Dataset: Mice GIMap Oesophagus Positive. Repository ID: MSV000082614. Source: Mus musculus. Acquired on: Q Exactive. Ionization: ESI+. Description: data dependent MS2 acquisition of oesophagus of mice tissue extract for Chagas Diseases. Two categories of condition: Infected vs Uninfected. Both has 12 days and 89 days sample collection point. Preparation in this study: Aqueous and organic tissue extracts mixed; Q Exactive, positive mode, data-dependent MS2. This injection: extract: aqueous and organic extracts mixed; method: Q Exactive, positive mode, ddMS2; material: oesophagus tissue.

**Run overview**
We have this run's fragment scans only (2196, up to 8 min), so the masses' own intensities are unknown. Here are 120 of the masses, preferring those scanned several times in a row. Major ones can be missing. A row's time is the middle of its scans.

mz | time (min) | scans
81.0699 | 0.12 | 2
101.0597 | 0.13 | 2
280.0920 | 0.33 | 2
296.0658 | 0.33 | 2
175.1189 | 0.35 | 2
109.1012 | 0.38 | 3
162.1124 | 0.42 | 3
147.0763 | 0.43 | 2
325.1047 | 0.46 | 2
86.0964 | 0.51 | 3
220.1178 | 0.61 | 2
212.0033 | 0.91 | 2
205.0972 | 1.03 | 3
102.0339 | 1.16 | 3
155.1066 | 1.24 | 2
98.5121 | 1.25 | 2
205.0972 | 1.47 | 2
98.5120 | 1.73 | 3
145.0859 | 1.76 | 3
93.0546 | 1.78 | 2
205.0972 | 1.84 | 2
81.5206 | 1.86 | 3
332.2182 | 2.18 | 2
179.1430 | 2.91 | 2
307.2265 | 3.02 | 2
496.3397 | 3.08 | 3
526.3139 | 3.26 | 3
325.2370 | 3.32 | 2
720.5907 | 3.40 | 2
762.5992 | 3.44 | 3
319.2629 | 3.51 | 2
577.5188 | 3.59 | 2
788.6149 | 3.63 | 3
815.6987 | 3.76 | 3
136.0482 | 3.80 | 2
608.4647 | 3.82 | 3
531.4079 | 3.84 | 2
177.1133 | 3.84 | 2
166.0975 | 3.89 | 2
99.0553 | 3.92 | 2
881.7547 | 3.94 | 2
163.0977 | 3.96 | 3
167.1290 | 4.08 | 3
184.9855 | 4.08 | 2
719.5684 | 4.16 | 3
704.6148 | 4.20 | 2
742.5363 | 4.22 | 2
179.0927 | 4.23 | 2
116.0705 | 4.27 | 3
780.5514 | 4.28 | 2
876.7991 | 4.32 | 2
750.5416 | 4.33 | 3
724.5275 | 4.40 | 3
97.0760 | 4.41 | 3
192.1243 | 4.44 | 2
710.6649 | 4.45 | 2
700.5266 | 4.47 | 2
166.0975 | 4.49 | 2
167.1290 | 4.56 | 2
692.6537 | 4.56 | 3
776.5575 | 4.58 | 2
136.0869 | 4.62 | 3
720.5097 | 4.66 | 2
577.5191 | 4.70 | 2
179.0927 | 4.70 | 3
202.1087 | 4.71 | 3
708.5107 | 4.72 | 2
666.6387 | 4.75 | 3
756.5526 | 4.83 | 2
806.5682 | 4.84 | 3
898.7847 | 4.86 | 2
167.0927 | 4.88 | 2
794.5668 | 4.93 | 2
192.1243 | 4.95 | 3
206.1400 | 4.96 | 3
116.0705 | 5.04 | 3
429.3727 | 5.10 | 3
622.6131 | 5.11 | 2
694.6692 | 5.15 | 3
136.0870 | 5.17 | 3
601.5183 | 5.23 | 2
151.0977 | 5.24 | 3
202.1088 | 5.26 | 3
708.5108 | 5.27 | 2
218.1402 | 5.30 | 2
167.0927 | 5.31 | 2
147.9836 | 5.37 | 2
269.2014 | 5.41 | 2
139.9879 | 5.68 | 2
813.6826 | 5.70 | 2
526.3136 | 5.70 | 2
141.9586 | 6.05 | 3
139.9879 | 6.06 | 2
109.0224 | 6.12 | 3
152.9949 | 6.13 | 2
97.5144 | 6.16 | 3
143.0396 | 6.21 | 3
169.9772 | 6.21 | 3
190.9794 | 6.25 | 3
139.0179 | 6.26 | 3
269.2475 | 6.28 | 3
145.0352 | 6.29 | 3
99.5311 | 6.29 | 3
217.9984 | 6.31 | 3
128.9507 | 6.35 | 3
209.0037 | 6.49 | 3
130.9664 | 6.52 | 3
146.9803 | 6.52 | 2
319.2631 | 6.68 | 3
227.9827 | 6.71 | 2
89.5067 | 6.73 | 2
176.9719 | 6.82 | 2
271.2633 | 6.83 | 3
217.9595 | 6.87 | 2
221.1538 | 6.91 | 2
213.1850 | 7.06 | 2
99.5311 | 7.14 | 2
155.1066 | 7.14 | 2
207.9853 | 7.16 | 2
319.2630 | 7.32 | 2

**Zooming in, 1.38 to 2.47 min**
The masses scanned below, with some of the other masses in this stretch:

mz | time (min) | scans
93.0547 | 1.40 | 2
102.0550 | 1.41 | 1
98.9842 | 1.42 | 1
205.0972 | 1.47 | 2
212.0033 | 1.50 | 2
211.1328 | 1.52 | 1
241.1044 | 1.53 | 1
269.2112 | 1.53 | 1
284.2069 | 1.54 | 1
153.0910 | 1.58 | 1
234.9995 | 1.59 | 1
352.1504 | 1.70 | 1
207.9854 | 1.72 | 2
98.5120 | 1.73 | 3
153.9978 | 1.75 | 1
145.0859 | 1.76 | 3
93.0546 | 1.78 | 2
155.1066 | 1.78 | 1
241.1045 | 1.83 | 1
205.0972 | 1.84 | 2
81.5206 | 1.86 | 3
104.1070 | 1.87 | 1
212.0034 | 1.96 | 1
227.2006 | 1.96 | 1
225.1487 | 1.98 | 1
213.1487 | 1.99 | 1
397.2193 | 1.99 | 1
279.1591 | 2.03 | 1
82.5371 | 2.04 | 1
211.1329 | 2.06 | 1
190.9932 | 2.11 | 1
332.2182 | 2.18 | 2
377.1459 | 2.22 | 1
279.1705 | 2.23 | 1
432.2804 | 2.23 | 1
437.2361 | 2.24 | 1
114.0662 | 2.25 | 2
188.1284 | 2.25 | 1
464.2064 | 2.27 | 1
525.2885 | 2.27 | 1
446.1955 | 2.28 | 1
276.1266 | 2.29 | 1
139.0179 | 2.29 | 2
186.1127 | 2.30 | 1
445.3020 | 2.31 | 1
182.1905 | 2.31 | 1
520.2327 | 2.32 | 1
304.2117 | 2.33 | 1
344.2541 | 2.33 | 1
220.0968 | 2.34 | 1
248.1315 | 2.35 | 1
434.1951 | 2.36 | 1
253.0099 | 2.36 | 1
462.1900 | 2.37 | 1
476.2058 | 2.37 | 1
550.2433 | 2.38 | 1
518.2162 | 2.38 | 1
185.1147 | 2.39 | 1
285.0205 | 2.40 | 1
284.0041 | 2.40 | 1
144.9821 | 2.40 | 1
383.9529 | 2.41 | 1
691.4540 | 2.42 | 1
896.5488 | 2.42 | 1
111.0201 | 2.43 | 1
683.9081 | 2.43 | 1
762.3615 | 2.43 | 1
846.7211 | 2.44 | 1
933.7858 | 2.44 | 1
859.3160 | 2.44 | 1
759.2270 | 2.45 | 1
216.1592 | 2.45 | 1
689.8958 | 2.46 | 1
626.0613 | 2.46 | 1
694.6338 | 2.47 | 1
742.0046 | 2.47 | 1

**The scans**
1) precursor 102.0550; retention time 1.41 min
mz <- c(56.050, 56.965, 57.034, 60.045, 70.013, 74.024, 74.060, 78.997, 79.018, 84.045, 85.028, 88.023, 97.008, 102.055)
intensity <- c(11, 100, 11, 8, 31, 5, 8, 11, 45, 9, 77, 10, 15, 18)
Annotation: Ion formula probably C4H8NO2+. Much of the strong signal is not assigned to this ion.

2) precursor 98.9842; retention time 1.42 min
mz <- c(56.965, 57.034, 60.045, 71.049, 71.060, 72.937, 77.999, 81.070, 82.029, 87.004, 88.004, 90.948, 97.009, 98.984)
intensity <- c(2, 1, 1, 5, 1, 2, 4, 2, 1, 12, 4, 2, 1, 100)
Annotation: No formula scored well. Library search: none.

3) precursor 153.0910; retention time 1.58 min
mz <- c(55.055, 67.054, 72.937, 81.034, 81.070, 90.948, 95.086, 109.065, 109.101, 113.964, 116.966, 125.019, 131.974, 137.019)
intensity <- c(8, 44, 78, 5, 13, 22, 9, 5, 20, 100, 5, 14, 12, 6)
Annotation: Ion formula probably C9H13O2+. Much of the strong signal is not assigned to this ion.

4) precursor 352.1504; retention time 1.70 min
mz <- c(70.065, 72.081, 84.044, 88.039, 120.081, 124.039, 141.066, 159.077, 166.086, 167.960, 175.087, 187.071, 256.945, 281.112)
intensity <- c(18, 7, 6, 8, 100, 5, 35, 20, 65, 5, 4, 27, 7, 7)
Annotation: Tentatively Gly-Glu-Phe, NCC(=O)NC(CCC(=O)O)C(=O)NC(Cc1ccccc1)C(=O)O or a related isomer (C16H21N3O6, [M+H]+).
Peak assignments: 281.112 C13H17N2O5+ loss of C3H5NO; 187.071 C7H11N2O4+; 166.086 C9H12NO2+; 159.077 C6H11N2O3+; 141.066 C6H9N2O2+; 124.039 C6H6NO2+; 120.081 C8H10N+; 88.039 C3H6NO2+; 84.044 C4H6NO+; 72.081 C4H10N+; 70.065 C4H8N+

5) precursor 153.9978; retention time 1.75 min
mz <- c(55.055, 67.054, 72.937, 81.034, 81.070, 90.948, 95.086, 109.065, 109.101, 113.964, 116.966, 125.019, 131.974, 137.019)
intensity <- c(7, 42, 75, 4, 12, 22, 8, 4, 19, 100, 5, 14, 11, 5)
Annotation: No formula scored well. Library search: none.

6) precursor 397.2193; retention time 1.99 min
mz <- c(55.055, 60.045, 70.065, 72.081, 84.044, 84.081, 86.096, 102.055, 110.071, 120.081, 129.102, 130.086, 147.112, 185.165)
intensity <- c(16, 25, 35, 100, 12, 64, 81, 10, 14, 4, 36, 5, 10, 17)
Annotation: Low-mass fragments fit 147.112 C6H15N2O2+, 130.086 C6H12NO2+, 129.102 C6H13N2O+, 110.071 C5H8N3+, 102.055 C4H8NO2+, 86.096 C5H12N+, 84.081 C5H10N+, 84.044 C4H6NO+, 72.081 C4H10N+, 70.065 C4H8N+, 60.045 C2H6NO+, 55.055 C4H7+. Often a marker: 86.096 (leucine or isoleucine immonium), 84.081 (lysine or pipecolate immonium), 70.065 (proline immonium); isomers are possible. Ranked ion formulas (unconfirmed): C17H29N6O5+, score 0.35. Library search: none.

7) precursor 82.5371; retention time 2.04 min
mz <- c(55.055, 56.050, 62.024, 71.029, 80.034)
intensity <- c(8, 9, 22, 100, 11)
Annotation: No formula scored well. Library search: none.

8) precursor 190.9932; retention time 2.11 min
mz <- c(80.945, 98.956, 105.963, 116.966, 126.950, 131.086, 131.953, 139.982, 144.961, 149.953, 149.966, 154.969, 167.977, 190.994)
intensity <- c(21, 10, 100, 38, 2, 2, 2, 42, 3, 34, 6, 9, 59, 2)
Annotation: Likely inorganic or metal-containing ion.

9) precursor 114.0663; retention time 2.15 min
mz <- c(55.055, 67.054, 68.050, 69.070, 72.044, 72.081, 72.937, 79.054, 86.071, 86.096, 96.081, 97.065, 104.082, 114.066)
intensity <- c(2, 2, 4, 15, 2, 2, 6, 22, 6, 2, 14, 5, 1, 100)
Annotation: Ion formula C4H8N3O+; adduct and structure open.

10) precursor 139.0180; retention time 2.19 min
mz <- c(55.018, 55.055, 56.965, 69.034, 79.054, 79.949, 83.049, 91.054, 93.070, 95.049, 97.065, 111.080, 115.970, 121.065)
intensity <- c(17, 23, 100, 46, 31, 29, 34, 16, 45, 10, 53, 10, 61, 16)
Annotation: No formula scored well. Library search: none.

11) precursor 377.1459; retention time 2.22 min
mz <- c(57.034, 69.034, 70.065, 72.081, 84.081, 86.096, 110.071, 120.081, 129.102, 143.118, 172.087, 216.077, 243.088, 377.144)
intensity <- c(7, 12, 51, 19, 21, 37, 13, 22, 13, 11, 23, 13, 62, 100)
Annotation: Likely Riboflavin, Cc1cc2nc3c(=O)[nH]c(=O)nc-3n(CC(O)C(O)C(O)CO)c2cc1C (C17H20N4O6, [M+H]+).
Peak assignments: 377.144 C17H21N4O6+ precursor; 243.088 C12H11N4O2+; 216.077 C11H10N3O2+; 172.087 C10H10N3+; 143.118 C7H15N2O+; 129.102 C6H13N2O+; 120.081 C8H10N+; 110.071 C5H8N3+; 86.096 C5H12N+; 84.081 C5H10N+; 72.081 C4H10N+; 70.065 C4H8N+; 69.034 C4H5O+; 57.034 C3H5O+
Chance of each structure for C17H20N4O6 [M+H]+: Riboflavin, Cc1cc2nc3c(=O)[nH]c(=O)nc-3n(CC(O)C(O)C(O)CO)c2cc1C 0.88; none of these 0.12

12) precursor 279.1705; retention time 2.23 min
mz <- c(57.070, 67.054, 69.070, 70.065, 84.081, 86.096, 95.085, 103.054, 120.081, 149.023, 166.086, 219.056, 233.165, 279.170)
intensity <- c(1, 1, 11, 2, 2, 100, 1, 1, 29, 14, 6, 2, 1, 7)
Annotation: Tentatively H-Leu-Phe-OH, CC(C)CC(N)C(=O)NC(Cc1ccccc1)C(=O)O or a related isomer (C15H22N2O3, [M+H]+).
Peak assignments: 279.170 C15H23N2O3+ precursor; 166.086 C9H12NO2+; 149.023 C8H5O3+; 120.081 C8H10N+; 86.096 C5H12N+; 69.070 C5H9+

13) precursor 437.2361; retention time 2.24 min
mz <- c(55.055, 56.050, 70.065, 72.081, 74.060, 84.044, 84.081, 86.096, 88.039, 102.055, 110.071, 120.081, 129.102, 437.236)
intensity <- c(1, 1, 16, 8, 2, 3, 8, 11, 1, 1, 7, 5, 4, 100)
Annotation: Low-mass fragments fit 129.102 C6H13N2O+, 120.081 C8H10N+, 110.071 C5H8N3+, 102.055 C4H8NO2+, 88.039 C3H6NO2+, 86.096 C5H12N+, 84.081 C5H10N+, 84.044 C4H6NO+, 74.060 C3H8NO+, 72.081 C4H10N+, 70.065 C4H8N+, 56.050 C3H6N+, 55.055 C4H7+. Often a marker: 120.081 (phenylalanine immonium), 110.071 (histidine immonium), 86.096 (leucine or isoleucine immonium); isomers are possible. No formula scored well. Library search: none.

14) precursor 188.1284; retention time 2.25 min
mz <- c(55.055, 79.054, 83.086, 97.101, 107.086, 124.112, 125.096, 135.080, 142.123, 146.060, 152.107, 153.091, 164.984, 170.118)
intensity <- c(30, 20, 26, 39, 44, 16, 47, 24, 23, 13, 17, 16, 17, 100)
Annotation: [M+H]+ of C9H17NO3; best candidate, uncertain: 9-amino-9-oxononanoic acid, NC(=O)CCCCCCCC(=O)O.
Peak assignments: 170.118 C9H16NO2+ loss of H2O; 153.091 C9H13O2+ loss of H2O + NH3; 152.107 C9H14NO+ loss of 2 H2O; 142.123 C8H16NO+ loss of CH2O2; 135.080 C9H11O+ loss of 2 H2O + NH3; 125.096 C8H13O+ loss of CH5NO2; 124.112 C8H14N+ loss of CH2O2 + H2O; 107.086 C8H11+; 97.101 C7H13+ loss of C2H5NO3; 83.086 C6H11+; 79.054 C6H7+; 55.055 C4H7+
Chance of each structure for C9H17NO3 [M+H]+: 9-amino-9-oxononanoic acid, NC(=O)CCCCCCCC(=O)O 0.50; 8-amino-7-oxononanoic acid, CC(N)C(=O)CCCCCC(=O)O 0.07; 8-amino-2-methyl-8-oxooctanoic acid, CC(CCCCCC(N)=O)C(=O)O 0.05; none of these 0.38

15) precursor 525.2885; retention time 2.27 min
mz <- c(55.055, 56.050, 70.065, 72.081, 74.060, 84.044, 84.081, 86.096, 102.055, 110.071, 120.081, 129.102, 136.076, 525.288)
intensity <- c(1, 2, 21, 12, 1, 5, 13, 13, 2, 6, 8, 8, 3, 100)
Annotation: Low-mass fragments fit 136.076 C8H10NO+, 129.102 C6H13N2O+, 120.081 C8H10N+, 110.071 C5H8N3+, 102.055 C4H8NO2+, 86.096 C5H12N+, 84.081 C5H10N+, 84.044 C4H6NO+, 74.060 C3H8NO+, 72.081 C4H10N+, 70.065 C4H8N+, 56.050 C3H6N+, 55.055 C4H7+. Often a marker: 120.081 (phenylalanine immonium), 110.071 (histidine immonium), 86.096 (leucine or isoleucine immonium); isomers are possible. No formula scored well. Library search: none.

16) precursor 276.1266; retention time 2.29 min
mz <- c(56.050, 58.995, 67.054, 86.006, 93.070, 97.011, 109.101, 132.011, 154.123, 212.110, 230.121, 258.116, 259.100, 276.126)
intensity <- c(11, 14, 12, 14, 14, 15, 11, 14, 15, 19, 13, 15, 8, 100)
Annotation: [M+H]+ of C12H21NO4S; best candidate, uncertain: 2-(7-carboxyheptyl)-1,3-thiazolidine-4-carboxylic acid, O=C(O)CCCCCCCC1NC(C(=O)O)CS1. Likely class: Carboxylic acids and derivatives.
Peak assignments: 276.126 C12H22NO4S+ precursor; 259.100 C12H19O4S+ loss of NH3; 258.116 C12H20NO3S+ loss of H2O; 230.121 C11H20NO2S+ loss of CH2O2; 212.110 C11H18NOS+ loss of CH2O2 + H2O; 154.123 C9H16NO+; 132.011 C4H6NO2S+; 109.101 C8H13+; 97.011 C5H5S+; 93.070 C7H9+; 86.006 C3H4NS+; 67.054 C5H7+; 58.995 C2H3S+; 56.050 C3H6N+
Chance of each structure for C12H21NO4S [M+H]+: 2-(7-carboxyheptyl)-1,3-thiazolidine-4-carboxylic acid, O=C(O)CCCCCCCC1NC(C(=O)O)CS1 0.67; none of these 0.33

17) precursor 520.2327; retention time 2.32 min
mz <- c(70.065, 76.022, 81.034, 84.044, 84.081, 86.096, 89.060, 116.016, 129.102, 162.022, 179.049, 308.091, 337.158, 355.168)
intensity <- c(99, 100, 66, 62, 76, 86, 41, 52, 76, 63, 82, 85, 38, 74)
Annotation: Ion formula probably C22H38N3O9S+.
Peak assignments: 355.168 C17H27N2O4S+; 337.158 C17H25N2O3S+; 308.091 C10H18N3O6S+; 162.022 C5H8NO3S+; 129.102 C6H13N2O+; 116.016 C4H6NOS+; 89.060 C4H9O2+; 86.096 C5H12N+; 84.081 C5H10N+; 84.044 C4H6NO+; 81.034 C5H5O+; 76.022 C2H6NS+; 70.065 C4H8N+
Chance of each structure for C22H37N3O9S [M+H]+: CCCCCC(O)C(O)C=CC(CC=O)SCC(NC(=O)CCC(N)C(=O)O)C(=O)NCC(=O)O (in silico) 0.08; CCCCCC(O)C=CC(O)C(CC=O)SCC(NC(=O)CCC(N)C(=O)O)C(=O)NCC(=O)O (in silico) 0.03; none of these 0.89

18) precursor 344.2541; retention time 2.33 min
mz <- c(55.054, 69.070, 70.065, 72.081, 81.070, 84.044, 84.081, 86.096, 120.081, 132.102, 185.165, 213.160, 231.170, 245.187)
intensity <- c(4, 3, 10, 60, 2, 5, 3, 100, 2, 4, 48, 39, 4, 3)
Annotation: Likely formula C17H33N3O4 ([M+H]+, ion C17H34N3O4+). Likely class: Polypeptides.
Peak assignments: 231.170 C11H23N2O3+; 213.160 C11H21N2O2+; 185.165 C10H21N2O+; 86.096 C5H12N+; 84.044 C4H6NO+; 72.081 C4H10N+; 70.065 C4H8N+
Chance of each structure for C17H33N3O4 [M+H]+: Val-Ile-Ile, CCC(C)C(NC(=O)C(NC(=O)C(N)C(C)C)C(C)CC)C(=O)O 0.06; Val-Ile-Leu, CCC(C)C(NC(=O)C(N)C(C)C)C(=O)NC(CC(C)C)C(=O)O 0.04; Val-Leu-Ile, CCC(C)C(NC(=O)C(CC(C)C)NC(=O)C(N)C(C)C)C(=O)O 0.03; none of these 0.87

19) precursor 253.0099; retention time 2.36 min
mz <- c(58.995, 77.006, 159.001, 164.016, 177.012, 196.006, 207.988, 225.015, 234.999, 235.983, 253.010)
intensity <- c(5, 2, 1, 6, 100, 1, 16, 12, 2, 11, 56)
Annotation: [M+H]+ of C10H8N2O2S2; best candidate, uncertain: Oc1ccc2nc(C3=NC(O)CS3)sc2c1.
Peak assignments: 253.010 C10H9N2O2S2+ precursor; 235.983 C10H6NO2S2+ loss of NH3; 225.015 C9H9N2OS2+ loss of CO; 207.988 C9H6NOS2+ loss of CH3NO; 177.012 C8H5N2OS+ loss of C2H4OS; 164.016 C8H6NOS+ loss of C2H3NOS; 58.995 C2H3S+
Chance of each structure for C10H8N2O2S2 [M+H]+: Oc1ccc2nc(C3=NC(O)CS3)sc2c1 0.63; Oc1cccc2sc(C3=NC(O)CS3)nc12 (in silico) 0.03; none of these 0.34

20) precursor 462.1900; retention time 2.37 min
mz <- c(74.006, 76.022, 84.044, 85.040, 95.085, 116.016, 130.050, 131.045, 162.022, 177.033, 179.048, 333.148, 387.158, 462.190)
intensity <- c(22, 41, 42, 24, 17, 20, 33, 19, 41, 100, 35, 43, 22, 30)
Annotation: Likely formula C19H31N3O8S ([M+H]+, ion C19H32N3O8S+). Likely class: Carboxylic acids and derivatives.
Peak assignments: 462.190 C19H32N3O8S+ precursor; 387.158 C17H27N2O6S+ loss of C2H5NO2; 333.148 C14H25N2O5S+; 162.022 C5H8NO3S+; 131.045 C4H7N2O3+; 130.050 C5H8NO3+; 116.016 C4H6NOS+; 95.085 C7H11+; 85.040 C3H5N2O+; 84.044 C4H6NO+; 76.022 C2H6NS+; 74.006 C2H4NS+
Chance of each structure for C19H31N3O8S [M+H]+: CCCCCC1OC(=O)CC1SCC(NC(=O)CCC(N)C(=O)O)C(=O)NCC(=O)O (in silico) 0.08; CCCCC=CC(CC(=O)O)SCC(NC(=O)CCC(N)C(=O)O)C(=O)NCC(=O)O (in silico) 0.03; none of these 0.89

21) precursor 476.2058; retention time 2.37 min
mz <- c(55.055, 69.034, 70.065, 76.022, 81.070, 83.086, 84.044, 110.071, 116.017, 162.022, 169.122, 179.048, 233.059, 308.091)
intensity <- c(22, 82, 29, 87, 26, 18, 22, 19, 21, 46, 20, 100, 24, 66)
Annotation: Ion formula probably C20H34N3O8S+.
Peak assignments: 308.091 C10H18N3O6S+; 169.122 C10H17O2+; 162.022 C5H8NO3S+; 116.017 C4H6NOS+; 110.071 C5H8N3+; 84.044 C4H6NO+; 83.086 C6H11+; 81.070 C6H9+; 76.022 C2H6NS+; 70.065 C4H8N+; 69.034 C4H5O+; 55.055 C4H7+
Chance of each structure for C20H33N3O8S [M+H]+: CCCCCC1OC1C(CC=O)SCC(NC(=O)CCC(N)C(=O)O)C(=O)NCC(=O)O (in silico) 0.07; CCCCCC(O)C(C=CC=O)SCC(NC(=O)CCC(N)C(=O)O)C(=O)NCC(=O)O (in silico) 0.04; none of these 0.89

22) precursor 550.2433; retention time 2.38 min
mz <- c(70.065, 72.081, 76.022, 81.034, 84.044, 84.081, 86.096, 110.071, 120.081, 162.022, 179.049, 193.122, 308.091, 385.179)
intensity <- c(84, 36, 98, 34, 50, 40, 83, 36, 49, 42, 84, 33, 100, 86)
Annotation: Low-mass fragments fit 120.081 C8H10N+, 110.071 C5H8N3+, 86.096 C5H12N+, 84.081 C5H10N+, 84.044 C4H6NO+, 81.034 C5H5O+, 72.081 C4H10N+, 70.065 C4H8N+. Often a marker: 120.081 (phenylalanine immonium), 110.071 (histidine immonium), 84.081 (lysine or pipecolate immonium); isomers are possible. No formula scored well. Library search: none.

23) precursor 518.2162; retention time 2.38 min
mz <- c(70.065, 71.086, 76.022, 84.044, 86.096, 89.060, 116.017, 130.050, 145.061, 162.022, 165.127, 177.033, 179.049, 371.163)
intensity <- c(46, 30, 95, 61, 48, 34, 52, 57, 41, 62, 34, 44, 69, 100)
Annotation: Likely formula C22H35N3O9S ([M+H]+, ion C22H36N3O9S+).
Peak assignments: 371.163 C17H27N2O5S+; 165.127 C11H17O+; 162.022 C5H8NO3S+; 145.061 C5H9N2O3+; 130.050 C5H8NO3+; 116.017 C4H6NOS+; 89.060 C4H9O2+; 86.096 C5H12N+; 84.044 C4H6NO+; 76.022 C2H6NS+; 71.086 C5H11+; 70.065 C4H8N+

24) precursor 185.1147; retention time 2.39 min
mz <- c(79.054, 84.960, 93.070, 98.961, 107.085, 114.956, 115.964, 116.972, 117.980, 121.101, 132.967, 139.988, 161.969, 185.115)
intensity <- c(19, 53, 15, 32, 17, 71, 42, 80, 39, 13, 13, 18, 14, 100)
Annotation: Likely inorganic or metal-containing ion. This scan alone may not settle the call.

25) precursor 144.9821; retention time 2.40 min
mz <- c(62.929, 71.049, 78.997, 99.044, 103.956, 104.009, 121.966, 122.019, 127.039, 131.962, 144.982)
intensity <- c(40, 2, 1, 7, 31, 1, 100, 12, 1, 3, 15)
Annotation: Likely inorganic or metal-containing ion. This scan alone may not settle the call.

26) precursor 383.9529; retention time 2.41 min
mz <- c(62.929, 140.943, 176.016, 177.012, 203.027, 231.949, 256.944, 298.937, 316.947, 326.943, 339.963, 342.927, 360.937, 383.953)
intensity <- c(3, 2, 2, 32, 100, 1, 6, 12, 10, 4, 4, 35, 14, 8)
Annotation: Likely inorganic or metal-containing ion.

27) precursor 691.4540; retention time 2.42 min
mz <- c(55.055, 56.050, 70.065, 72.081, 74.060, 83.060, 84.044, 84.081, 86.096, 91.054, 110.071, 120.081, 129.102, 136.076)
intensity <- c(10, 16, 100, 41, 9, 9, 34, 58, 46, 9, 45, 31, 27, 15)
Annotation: Low-mass fragments fit 136.076 C8H10NO+, 129.102 C6H13N2O+, 120.081 C8H10N+, 110.071 C5H8N3+, 91.054 C7H7+, 86.096 C5H12N+, 84.081 C5H10N+, 84.044 C4H6NO+, 83.060 C4H7N2+, 74.060 C3H8NO+, 72.081 C4H10N+, 70.065 C4H8N+, 56.050 C3H6N+, 55.055 C4H7+. Often a marker: 120.081 (phenylalanine immonium), 110.071 (histidine immonium), 86.096 (leucine or isoleucine immonium); isomers are possible. Ranked ion formulas (unconfirmed): C39H59N6O5+, score 0.10. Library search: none.

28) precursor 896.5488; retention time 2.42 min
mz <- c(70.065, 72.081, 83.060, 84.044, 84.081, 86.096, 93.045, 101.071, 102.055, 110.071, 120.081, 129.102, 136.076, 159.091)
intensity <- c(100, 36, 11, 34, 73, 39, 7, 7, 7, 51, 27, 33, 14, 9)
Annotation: Low-mass fragments fit 159.091 C10H11N2+, 136.076 C8H10NO+, 129.102 C6H13N2O+, 120.081 C8H10N+, 110.071 C5H8N3+, 102.055 C4H8NO2+, 101.071 C4H9N2O+, 93.045 C5H5N2+, 86.096 C5H12N+, 84.081 C5H10N+, 84.044 C4H6NO+, 83.060 C4H7N2+, 72.081 C4H10N+, 70.065 C4H8N+. Often a marker: 120.081 (phenylalanine immonium), 110.071 (histidine immonium), 86.096 (leucine or isoleucine immonium); isomers are possible. No formula scored well. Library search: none.

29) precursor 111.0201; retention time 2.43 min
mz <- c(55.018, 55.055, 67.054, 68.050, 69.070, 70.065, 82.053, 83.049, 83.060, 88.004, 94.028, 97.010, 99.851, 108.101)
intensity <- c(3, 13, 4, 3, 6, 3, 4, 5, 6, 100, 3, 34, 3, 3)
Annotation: No formula scored well. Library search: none.

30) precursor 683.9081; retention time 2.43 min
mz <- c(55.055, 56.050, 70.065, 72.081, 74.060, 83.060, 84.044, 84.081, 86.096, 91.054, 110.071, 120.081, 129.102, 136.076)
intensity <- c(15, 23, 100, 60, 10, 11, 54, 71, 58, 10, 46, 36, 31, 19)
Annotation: Low-mass fragments fit 136.076 C8H10NO+, 129.102 C6H13N2O+, 120.081 C8H10N+, 110.071 C5H8N3+, 91.054 C7H7+, 86.096 C5H12N+, 84.081 C5H10N+, 84.044 C4H6NO+, 83.060 C4H7N2+, 74.060 C3H8NO+, 72.081 C4H10N+, 70.065 C4H8N+, 56.050 C3H6N+, 55.055 C4H7+. Often a marker: 136.076 (tyrosine immonium), 120.081 (phenylalanine immonium), 110.071 (histidine immonium); isomers are possible. No formula scored well. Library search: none.

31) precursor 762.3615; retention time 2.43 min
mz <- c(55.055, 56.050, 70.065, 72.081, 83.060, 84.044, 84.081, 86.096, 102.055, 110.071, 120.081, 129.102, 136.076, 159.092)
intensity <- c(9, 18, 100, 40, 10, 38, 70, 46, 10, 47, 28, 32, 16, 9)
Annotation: Low-mass fragments fit 159.092 C10H11N2+, 136.076 C8H10NO+, 129.102 C6H13N2O+, 120.081 C8H10N+, 110.071 C5H8N3+, 102.055 C4H8NO2+, 86.096 C5H12N+, 84.081 C5H10N+, 84.044 C4H6NO+, 83.060 C4H7N2+, 72.081 C4H10N+, 70.065 C4H8N+, 56.050 C3H6N+, 55.055 C4H7+. Often a marker: 136.076 (tyrosine immonium), 120.081 (phenylalanine immonium), 110.071 (histidine immonium); isomers are possible. No formula scored well. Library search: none.

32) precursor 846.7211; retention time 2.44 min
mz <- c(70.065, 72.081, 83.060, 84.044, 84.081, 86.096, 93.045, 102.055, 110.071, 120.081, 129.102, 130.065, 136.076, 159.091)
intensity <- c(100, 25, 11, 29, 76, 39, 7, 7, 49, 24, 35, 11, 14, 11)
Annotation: Low-mass fragments fit 159.091 C10H11N2+, 136.076 C8H10NO+, 130.065 C9H8N+, 129.102 C6H13N2O+, 120.081 C8H10N+, 110.071 C5H8N3+, 102.055 C4H8NO2+, 93.045 C5H5N2+, 86.096 C5H12N+, 84.081 C5H10N+, 84.044 C4H6NO+, 83.060 C4H7N2+, 72.081 C4H10N+, 70.065 C4H8N+. Often a marker: 120.081 (phenylalanine immonium), 110.071 (histidine immonium), 86.096 (leucine or isoleucine immonium); isomers are possible. No formula scored well. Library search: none.

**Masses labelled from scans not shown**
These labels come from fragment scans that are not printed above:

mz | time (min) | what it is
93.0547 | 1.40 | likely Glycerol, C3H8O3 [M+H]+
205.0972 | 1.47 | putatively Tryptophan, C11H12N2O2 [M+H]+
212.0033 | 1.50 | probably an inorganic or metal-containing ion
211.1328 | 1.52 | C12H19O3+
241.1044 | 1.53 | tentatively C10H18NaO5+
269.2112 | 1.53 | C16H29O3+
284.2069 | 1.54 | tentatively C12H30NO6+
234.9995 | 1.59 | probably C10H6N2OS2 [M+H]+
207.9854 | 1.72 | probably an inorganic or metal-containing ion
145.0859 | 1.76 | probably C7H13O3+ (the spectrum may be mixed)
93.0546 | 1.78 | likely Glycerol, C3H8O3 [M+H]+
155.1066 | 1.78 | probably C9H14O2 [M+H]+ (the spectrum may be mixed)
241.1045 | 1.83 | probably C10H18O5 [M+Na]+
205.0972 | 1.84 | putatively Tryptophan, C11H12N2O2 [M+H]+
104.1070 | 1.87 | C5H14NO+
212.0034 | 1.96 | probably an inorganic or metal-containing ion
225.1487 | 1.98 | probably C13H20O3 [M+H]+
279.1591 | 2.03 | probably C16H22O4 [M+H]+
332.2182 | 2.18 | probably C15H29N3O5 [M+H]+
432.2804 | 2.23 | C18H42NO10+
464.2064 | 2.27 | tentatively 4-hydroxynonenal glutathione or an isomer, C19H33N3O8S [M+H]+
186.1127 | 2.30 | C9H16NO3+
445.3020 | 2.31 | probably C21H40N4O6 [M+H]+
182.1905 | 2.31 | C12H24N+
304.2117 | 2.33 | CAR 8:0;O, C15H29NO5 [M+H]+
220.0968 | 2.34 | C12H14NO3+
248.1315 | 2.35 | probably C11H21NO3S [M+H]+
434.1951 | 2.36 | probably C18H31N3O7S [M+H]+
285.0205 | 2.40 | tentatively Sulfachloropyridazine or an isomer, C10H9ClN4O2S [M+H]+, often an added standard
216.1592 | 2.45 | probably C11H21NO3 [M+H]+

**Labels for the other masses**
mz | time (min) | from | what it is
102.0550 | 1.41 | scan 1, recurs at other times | tentatively C4H8NO2+ (the spectrum may be mixed) (perhaps background, or a peak's tail)
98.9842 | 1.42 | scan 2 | not assigned
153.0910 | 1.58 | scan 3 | tentatively C9H13O2+ (the spectrum may be mixed)
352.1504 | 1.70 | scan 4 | tentatively Gly-Glu-Phe or an isomer, C16H21N3O6 [M+H]+
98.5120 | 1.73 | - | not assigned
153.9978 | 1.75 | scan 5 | not assigned
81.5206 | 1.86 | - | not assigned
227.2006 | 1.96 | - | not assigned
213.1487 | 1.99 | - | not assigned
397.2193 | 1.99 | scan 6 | not assigned
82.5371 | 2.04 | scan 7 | not assigned
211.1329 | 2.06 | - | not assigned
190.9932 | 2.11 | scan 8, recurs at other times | probably an inorganic or metal-containing ion (perhaps background, or a peak's tail)
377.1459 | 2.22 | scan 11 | likely Riboflavin, C17H20N4O6 [M+H]+
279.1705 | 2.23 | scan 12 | tentatively H-Leu-Phe-OH or an isomer, C15H22N2O3 [M+H]+
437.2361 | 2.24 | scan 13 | not assigned
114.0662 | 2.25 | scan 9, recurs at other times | probably C4H8N3O+ (perhaps background, or a peak's tail)
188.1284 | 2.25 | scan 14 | tentatively 9-amino-9-oxononanoic acid, C9H17NO3 [M+H]+
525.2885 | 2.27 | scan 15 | not assigned
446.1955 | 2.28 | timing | probably [M+H-H2O]+ of the molecule that gives 464.2064 (tentatively 4-hydroxynonenal glutathione or an isomer)
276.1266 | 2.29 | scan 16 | tentatively 2-(7-carboxyheptyl)-1,3-thiazolidine-4-carboxylic acid, C12H21NO4S [M+H]+
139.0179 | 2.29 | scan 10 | not assigned
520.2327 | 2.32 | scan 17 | tentatively C22H38N3O9S+
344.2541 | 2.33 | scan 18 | probably C17H33N3O4 [M+H]+
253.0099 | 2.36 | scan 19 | tentatively Oc1ccc2nc(C3=NC(O)CS3)sc2c1, C10H8N2O2S2 [M+H]+
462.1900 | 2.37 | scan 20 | probably C19H31N3O8S [M+H]+
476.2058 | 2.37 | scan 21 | tentatively C20H34N3O8S+
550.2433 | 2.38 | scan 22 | not assigned
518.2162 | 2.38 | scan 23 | probably C22H35N3O9S [M+H]+
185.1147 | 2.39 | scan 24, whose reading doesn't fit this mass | not assigned
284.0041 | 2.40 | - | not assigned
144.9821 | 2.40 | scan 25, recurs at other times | probably an inorganic or metal-containing ion (perhaps background, or a peak's tail)
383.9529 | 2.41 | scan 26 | probably an inorganic or metal-containing ion
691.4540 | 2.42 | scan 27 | not assigned
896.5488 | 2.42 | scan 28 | not assigned
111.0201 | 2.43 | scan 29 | not assigned
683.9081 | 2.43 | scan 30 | not assigned
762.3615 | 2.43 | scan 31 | not assigned
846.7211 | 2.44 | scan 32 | not assigned
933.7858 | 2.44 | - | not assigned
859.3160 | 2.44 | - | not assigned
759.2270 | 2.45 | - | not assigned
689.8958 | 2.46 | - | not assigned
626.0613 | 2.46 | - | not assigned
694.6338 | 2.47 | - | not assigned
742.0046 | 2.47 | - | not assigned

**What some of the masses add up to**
- At 2.27 min, 2 masses probably come from one molecule, tentatively 4-hydroxynonenal glutathione or an isomer (C19H33N3O8S): 464.2064 [M+H]+ and 446.1955 [M+H-H2O]+.